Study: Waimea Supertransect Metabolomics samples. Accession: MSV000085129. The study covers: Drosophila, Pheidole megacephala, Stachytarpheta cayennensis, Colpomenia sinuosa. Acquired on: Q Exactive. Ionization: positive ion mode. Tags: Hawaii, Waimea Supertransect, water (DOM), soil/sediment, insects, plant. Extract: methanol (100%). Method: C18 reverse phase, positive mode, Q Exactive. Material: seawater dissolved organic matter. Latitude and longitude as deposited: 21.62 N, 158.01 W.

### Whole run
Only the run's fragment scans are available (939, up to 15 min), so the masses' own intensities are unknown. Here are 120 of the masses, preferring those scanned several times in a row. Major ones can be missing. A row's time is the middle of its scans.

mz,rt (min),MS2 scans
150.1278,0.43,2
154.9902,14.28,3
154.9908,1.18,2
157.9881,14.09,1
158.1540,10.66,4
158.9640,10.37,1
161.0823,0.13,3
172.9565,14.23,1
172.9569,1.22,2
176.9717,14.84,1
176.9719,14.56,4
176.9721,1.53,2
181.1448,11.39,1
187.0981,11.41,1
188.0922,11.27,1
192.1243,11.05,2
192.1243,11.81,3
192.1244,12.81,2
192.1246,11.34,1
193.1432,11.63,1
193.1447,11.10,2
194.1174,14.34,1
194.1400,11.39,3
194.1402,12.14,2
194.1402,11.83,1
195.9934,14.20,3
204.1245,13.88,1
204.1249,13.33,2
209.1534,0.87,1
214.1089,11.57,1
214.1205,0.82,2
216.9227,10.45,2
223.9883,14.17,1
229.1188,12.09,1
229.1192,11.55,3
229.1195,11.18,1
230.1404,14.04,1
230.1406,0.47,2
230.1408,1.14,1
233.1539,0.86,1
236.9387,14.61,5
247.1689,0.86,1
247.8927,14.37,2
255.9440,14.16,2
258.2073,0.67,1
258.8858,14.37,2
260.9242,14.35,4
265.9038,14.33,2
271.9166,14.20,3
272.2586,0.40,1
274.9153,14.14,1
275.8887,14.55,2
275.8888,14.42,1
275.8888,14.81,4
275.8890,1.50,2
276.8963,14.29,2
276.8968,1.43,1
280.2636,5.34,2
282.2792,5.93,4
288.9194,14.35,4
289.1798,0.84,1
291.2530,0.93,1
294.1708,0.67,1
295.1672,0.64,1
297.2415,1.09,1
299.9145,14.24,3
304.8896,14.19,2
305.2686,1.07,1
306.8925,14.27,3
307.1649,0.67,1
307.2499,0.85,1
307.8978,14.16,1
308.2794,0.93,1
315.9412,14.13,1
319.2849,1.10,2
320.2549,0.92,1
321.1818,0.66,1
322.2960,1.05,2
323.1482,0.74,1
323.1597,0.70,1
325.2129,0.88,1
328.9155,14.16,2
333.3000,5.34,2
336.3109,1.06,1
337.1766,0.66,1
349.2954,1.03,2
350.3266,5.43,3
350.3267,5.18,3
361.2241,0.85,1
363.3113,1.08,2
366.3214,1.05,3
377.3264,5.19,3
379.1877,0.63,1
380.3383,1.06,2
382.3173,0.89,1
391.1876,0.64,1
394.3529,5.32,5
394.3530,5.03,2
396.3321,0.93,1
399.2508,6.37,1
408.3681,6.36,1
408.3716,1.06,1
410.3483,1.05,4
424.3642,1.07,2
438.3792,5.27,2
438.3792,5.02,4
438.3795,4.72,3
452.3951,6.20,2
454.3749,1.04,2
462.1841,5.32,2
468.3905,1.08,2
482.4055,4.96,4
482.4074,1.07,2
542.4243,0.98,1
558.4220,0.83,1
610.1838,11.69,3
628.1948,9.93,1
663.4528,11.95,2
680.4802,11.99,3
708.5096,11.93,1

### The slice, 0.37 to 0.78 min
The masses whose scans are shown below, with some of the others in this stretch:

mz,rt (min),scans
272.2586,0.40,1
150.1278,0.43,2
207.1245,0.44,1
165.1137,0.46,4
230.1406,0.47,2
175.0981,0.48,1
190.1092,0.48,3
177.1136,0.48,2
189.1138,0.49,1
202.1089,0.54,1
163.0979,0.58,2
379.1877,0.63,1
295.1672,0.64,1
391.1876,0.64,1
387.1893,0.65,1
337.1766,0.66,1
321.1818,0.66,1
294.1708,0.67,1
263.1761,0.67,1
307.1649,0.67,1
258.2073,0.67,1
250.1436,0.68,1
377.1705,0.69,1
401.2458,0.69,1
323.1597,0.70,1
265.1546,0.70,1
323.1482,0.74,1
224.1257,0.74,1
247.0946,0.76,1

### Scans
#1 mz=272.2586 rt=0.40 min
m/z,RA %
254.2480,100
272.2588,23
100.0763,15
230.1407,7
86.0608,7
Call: Ion C16H34NO2+, likely [M+H]+ of C16H33NO2; structure open. Confidence 0.80.
Peak assignments:
- 272.2588: precursor
- 254.2480: C16H32NO+
- 100.0763: C5H10NO+
- 86.0608: C4H8NO+
Chance of each structure for C16H33NO2 [M+H]+:
- 0.11 CCCCCCCCCCCCN1CCOC(O)C1 (in silico)
- 0.89 something else

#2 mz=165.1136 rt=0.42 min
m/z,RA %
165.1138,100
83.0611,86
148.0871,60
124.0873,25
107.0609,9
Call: Ion formula C8H13N4+; adduct and structure open. Confidence 1.00.
Peak assignments:
- 165.1138: precursor
- 148.0871: C8H10N3+
- 124.0873: C6H10N3+
- 107.0609: C6H7N2+
- 83.0611: C4H7N2+

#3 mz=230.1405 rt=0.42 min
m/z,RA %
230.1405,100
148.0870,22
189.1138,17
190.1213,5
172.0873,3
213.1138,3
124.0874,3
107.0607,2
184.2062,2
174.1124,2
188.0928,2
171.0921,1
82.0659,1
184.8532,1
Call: Ion formula C12H16N5+; adduct and structure open. Confidence 1.00.
Peak assignments:
- 230.1405: precursor
- 213.1138: C12H13N4+
- 190.1213: C10H14N4+•
- 189.1138: C10H13N4+
- 172.0873: C10H10N3+
- 171.0921: C11H11N2+
- 148.0870: C8H10N3+
- 124.0874: C6H10N3+
- 107.0607: C6H7N2+
- 82.0659: C5H8N+

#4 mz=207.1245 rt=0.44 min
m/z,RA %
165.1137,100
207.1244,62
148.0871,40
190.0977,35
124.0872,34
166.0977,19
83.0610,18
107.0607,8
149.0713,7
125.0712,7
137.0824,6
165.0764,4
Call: Ion formula C10H15N4O+; adduct and structure open. Confidence 1.00.
Peak assignments:
- 207.1244: precursor
- 190.0977: C10H12N3O+
- 166.0977: C8H12N3O+
- 165.1137: C8H13N4+
- 149.0713: C8H9N2O+
- 148.0871: C8H10N3+
- 137.0824: C6H9N4+
- 125.0712: C6H9N2O+
- 124.0872: C6H10N3+
- 107.0607: C6H7N2+
- 83.0610: C4H7N2+

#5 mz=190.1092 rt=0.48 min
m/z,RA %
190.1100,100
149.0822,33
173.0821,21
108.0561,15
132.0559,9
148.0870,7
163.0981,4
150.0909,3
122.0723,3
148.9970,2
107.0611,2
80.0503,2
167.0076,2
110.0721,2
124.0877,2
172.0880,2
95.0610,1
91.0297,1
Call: Ion formula C9H12N5+; adduct and structure open. Confidence 0.99.
Peak assignments:
- 190.1100: precursor
- 173.0821: C9H9N4+
- 163.0981: C8H11N4+
- 149.0822: C7H9N4+
- 148.0870: C8H10N3+
- 132.0559: C7H6N3+
- 124.0877: C6H10N3+
- 122.0723: C6H8N3+
- 110.0721: C5H8N3+
- 108.0561: C5H6N3+
- 107.0611: C6H7N2+
- 95.0610: C5H7N2+
- 91.0297: C5H3N2+
- 80.0503: C5H6N+

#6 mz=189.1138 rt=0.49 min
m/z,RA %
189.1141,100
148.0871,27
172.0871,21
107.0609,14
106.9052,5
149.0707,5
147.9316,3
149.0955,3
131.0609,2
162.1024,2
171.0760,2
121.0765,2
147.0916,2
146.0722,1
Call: Ion formula C10H13N4+; adduct and structure open. Possibly formed in the source. Confidence 0.99.
Peak assignments:
- 189.1141: precursor
- 172.0871: C10H10N3+
- 162.1024: C9H12N3+
- 148.0871: C8H10N3+
- 147.0916: C9H11N2+
- 146.0722: C8H8N3+
- 131.0609: C8H7N2+
- 121.0765: C7H9N2+
- 107.0609: C6H7N2+

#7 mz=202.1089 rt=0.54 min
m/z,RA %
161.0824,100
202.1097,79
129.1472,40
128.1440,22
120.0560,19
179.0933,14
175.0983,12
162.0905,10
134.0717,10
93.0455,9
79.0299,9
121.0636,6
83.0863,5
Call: Ion formula C10H12N5+; adduct and structure open. Confidence 0.98.
Peak assignments:
- 202.1097: precursor
- 175.0983: C9H11N4+
- 162.0905: C8H10N4+•
- 161.0824: C8H9N4+
- 134.0717: C7H8N3+
- 120.0560: C6H6N3+
- 93.0455: C5H5N2+
- 79.0299: C4H3N2+

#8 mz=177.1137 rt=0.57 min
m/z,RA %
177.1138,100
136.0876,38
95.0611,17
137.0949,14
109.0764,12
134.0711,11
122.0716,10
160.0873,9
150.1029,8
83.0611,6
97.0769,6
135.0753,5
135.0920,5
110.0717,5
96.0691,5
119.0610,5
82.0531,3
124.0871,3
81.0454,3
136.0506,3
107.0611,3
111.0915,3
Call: Ion formula C9H13N4+; adduct and structure open. Confidence 1.00.
Peak assignments:
- 177.1138: precursor
- 160.0873: C9H10N3+
- 150.1029: C8H12N3+
- 137.0949: C7H11N3+•
- 136.0876: C7H10N3+
- 135.0920: C8H11N2+
- 134.0711: C7H8N3+
- 124.0871: C6H10N3+
- 122.0716: C6H8N3+
- 119.0610: C7H7N2+
- 111.0915: C6H11N2+
- 110.0717: C5H8N3+
- 109.0764: C6H9N2+
- 107.0611: C6H7N2+
- 97.0769: C5H9N2+
- 95.0611: C5H7N2+
- 83.0611: C4H7N2+
- 81.0454: C4H5N2+

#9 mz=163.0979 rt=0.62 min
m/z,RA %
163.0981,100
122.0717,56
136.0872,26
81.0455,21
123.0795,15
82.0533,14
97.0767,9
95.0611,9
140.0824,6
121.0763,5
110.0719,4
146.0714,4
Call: Ion formula C8H11N4+; adduct and structure open. Confidence 1.00.
Peak assignments:
- 163.0981: precursor
- 146.0714: C8H8N3+
- 136.0872: C7H10N3+
- 123.0795: C6H9N3+•
- 122.0717: C6H8N3+
- 121.0763: C7H9N2+
- 110.0719: C5H8N3+
- 97.0767: C5H9N2+
- 95.0611: C5H7N2+
- 81.0455: C4H5N2+

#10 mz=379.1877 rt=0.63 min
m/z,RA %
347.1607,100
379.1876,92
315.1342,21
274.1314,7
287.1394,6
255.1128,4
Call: Ion C19H27N2O6+, likely [M+H]+ of C19H26N2O6; structure open. Confidence 0.88.
Peak assignments:
- 379.1876: precursor
- 347.1607: C18H23N2O5+
- 315.1342: C17H19N2O4+
- 287.1394: C16H19N2O3+

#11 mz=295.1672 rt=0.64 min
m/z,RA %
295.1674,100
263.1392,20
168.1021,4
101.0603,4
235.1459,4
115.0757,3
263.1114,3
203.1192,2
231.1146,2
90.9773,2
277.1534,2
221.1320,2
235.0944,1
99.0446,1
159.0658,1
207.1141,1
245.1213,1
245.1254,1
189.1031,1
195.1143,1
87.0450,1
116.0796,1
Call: Low-mass fragments fit 115.0757 C6H11O2+, 101.0603 C5H9O2+, 99.0446 C5H7O2+. No formula scored well. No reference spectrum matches.

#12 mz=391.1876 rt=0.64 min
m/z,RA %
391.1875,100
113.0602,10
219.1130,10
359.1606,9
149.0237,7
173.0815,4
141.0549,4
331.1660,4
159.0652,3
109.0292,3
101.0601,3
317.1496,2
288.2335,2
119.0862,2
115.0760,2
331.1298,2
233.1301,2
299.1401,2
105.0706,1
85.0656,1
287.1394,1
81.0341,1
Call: Low-mass fragments fit 119.0862 C9H11+, 115.0760 C6H11O2+, 113.0602 C6H9O2+, 109.0292 C6H5O2+, 105.0706 C8H9+, 101.0601 C5H9O2+, 85.0656 C5H9O+, 81.0341 C5H5O+. No formula scored well. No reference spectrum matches.

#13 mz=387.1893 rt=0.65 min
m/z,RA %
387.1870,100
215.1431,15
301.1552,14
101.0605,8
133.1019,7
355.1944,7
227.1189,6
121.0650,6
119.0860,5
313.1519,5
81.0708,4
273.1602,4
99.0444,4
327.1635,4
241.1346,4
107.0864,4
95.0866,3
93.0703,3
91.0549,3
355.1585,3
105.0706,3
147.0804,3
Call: Low-mass fragments fit 133.1019 C10H13+, 119.0860 C9H11+, 107.0864 C8H11+, 105.0706 C8H9+, 101.0605 C5H9O2+, 99.0444 C5H7O2+, 95.0866 C7H11+, 93.0703 C7H9+, 91.0549 C7H7+, 81.0708 C6H9+. Commonly read as 91.0549 (benzyl or tropylium), though other structures fit. No formula scored well. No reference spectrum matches.

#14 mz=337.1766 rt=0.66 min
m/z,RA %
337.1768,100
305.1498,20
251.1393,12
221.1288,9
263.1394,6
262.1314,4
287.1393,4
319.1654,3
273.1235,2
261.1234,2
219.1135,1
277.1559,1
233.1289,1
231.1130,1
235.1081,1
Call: Ion formula C17H25N2O5+; adduct and structure open. Confidence 0.96.
Peak assignments:
- 337.1768: precursor
- 287.1393: C16H19N2O3+
- 277.1559: C15H21N2O3+
- 263.1394: C14H19N2O3+
- 262.1314: C14H18N2O3+•
- 251.1393: C13H19N2O3+
- 235.1081: C12H15N2O3+
- 233.1289: C13H17N2O2+
- 231.1130: C13H15N2O2+
- 221.1288: C12H17N2O2+
- 219.1135: C12H15N2O2+

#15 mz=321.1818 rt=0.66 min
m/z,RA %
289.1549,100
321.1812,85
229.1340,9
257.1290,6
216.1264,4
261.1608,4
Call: Best ion formula, uncertain: C17H25N2O4+. Confidence 0.74.
Peak assignments:
- 321.1812: precursor
- 289.1549: C16H21N2O3+
- 261.1608: C15H21N2O2+
- 257.1290: C15H17N2O2+
- 229.1340: C14H17N2O+

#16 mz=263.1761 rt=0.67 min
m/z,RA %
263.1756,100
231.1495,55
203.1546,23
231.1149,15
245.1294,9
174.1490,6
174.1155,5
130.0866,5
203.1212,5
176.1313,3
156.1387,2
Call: Tentative formulas, best first: C15H23N2O2+ 0.75. If C15H23N2O2+: assigned ions: 231.1495 C14H19N2O+, 203.1546 C13H19N2+, 174.1490 C9H20NO2+, 156.1387 C9H18NO+, 130.0866 C6H12NO2+. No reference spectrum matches.

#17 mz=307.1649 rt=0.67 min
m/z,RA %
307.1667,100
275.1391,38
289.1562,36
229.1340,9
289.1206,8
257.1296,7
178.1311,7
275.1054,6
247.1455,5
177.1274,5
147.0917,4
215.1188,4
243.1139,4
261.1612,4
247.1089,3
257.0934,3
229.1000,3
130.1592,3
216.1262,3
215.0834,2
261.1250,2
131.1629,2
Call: Ion C16H23N2O4+, likely [M+H]+ of C16H22N2O4; structure open. Confidence 0.84.
Peak assignments:
- 307.1667: precursor
- 289.1562: C16H21N2O3+
- 261.1612: C15H21N2O2+
- 261.1250: C14H17N2O3+
- 257.1296: C15H17N2O2+
- 247.1455: C14H19N2O2+
- 247.1089: C13H15N2O3+
- 243.1139: C14H15N2O2+
- 229.1340: C14H17N2O+
- 215.1188: C13H15N2O+
- 177.1274: C12H17O+
- 147.0917: C9H11N2+

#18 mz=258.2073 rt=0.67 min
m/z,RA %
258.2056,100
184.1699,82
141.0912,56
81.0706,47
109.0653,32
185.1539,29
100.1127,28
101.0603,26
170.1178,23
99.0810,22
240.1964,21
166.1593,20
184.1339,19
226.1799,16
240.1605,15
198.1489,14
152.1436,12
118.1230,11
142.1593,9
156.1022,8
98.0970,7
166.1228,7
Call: Tentative formulas, best first: C14H28NO3+ 0.79. Top candidate: [M+H]+ of C14H27NO3. If C14H28NO3+: assigned product ions: 240.1964 C14H26NO2+, 198.1489 C11H20NO2+, 185.1539 C11H21O2+, 184.1699 C11H22NO+, 184.1339 C10H18NO2+, 170.1178 C9H16NO2+, 166.1593 C11H20N+, 156.1022 C8H14NO2+, 152.1436 C10H18N+, 142.1593 C9H20N+, 141.0912 C8H13O2+, 118.1230 C6H16NO+, 109.0653 C7H9O+, 101.0603 C5H9O2+, 100.1127 C6H14N+, 99.0810 C6H11O+, 98.0970 C6H12N+, 81.0706 C6H9+. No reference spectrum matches.

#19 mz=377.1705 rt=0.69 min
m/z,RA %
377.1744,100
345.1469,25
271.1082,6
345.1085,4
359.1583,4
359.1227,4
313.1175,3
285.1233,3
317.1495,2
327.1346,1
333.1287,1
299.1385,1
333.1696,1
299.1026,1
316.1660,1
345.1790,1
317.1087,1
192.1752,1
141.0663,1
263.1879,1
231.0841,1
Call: Precursor loses CH4O to 345.1469. Tentative formulas, best first: C19H25N2O6+ 0.80. Top candidate: [M+H]+ of C19H24N2O6. If C19H25N2O6+: assigned ions: 345.1469 C18H21N2O5+, 327.1346 C18H19N2O4+, 271.1082 C15H15N2O3+, 192.1752 C13H22N+, 141.0663 C6H9N2O2+. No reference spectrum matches.

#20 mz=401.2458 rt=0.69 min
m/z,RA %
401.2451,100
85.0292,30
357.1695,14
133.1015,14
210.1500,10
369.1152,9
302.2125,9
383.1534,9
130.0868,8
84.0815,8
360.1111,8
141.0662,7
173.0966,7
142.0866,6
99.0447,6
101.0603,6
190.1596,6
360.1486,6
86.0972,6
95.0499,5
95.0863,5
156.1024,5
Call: Low-mass fragments fit 156.1024 C8H14NO2+, 141.0662 C6H9N2O2+, 133.1015 C10H13+, 130.0868 C6H12NO2+, 101.0603 C5H9O2+, 99.0447 C5H7O2+, 95.0863 C7H11+, 95.0499 C6H7O+, 86.0972 C5H12N+, 85.0292 C4H5O2+, 84.0815 C5H10N+. Commonly read as 86.0972 (leucine or isoleucine immonium), 84.0815 (lysine or pipecolate immonium), though other structures fit. No formula scored well. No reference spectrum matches.

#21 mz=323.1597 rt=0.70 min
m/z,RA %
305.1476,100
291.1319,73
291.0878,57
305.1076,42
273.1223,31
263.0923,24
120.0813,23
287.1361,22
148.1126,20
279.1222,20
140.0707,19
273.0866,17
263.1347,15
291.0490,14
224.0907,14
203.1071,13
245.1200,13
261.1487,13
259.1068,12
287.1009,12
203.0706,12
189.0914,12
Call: Precursor loses C8H13NO5 to 120.0813. Low-mass fragments fit 148.1126 C10H14N+, 120.0813 C8H10N+. Commonly read as 120.0813 (phenylalanine immonium), though other structures fit. No formula scored well. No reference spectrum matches.

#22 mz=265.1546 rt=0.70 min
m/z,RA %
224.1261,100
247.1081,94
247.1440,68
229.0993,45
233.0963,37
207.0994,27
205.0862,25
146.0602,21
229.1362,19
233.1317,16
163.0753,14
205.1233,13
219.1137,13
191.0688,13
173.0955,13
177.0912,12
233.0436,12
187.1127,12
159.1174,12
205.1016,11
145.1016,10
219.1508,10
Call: Precursor loses CH2O2 to 219.1508, C2H6O to 219.1137. Low-mass fragments fit 159.1174 C12H15+, 145.1016 C11H13+. No formula scored well. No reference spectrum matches.

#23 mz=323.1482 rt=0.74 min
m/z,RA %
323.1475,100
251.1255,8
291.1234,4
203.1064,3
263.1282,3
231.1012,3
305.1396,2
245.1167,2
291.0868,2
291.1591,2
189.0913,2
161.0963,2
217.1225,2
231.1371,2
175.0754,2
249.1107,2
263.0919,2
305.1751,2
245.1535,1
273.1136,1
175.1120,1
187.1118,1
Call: Precursor loses H2O to 305.1396, CH4O to 291.1234, C2H4O2 to 263.1282, C6H10O5 to 161.0963. No formula scored well. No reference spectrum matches.

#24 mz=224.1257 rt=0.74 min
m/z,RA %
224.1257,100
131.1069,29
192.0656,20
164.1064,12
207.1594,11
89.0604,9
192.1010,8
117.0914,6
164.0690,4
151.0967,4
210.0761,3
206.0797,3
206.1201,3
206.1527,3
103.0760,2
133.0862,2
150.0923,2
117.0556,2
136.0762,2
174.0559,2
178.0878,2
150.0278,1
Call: Best ion formula, uncertain: C10H19NNaO3+. Another ion of the same compound would help confirm this. Confidence 0.82.
Peak assignments:
- 224.1257: precursor
- 192.1010: C9H15NNaO2+
- 164.1064: C8H15NNaO+
- 164.0690: C7H11NNaO2+
- 150.0923: C9H12NO+
- 136.0762: C8H10NO+
- 133.0862: C6H13O3+
- 131.1069: C7H15O2+
- 117.0914: C6H13O2+
- 117.0556: C5H9O3+
- 103.0760: C5H11O2+
- 89.0604: C4H9O2+

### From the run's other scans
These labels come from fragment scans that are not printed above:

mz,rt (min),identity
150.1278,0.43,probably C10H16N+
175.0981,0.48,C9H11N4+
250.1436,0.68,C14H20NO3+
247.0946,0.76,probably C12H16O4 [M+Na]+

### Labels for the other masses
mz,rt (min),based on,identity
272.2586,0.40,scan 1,probably C16H33NO2 [M+H]+
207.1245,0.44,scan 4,C10H15N4O+
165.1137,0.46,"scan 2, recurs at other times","C8H13N4+ (perhaps background, or a peak's tail)"
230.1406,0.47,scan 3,C12H16N5+
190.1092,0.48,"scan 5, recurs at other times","C9H12N5+ (perhaps background, or a peak's tail)"
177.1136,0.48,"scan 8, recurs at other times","C9H13N4+ (perhaps background, or a peak's tail)"
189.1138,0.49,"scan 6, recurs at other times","C10H13N4+ (perhaps background, or a peak's tail)"
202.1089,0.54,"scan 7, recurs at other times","C10H12N5+ (perhaps background, or a peak's tail)"
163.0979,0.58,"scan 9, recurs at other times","C8H11N4+ (perhaps background, or a peak's tail)"
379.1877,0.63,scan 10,probably C19H26N2O6 [M+H]+
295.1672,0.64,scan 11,not assigned
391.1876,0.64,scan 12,not assigned
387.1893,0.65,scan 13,not assigned
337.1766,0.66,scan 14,C17H25N2O5+
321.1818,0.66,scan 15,tentatively C17H25N2O4+
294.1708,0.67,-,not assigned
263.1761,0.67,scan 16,not assigned
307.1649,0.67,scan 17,probably C16H22N2O4 [M+H]+
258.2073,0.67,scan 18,not assigned
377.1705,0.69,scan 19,not assigned
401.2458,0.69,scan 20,not assigned
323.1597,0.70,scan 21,not assigned
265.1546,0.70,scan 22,not assigned
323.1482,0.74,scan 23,not assigned
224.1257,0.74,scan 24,tentatively C10H19NNaO3+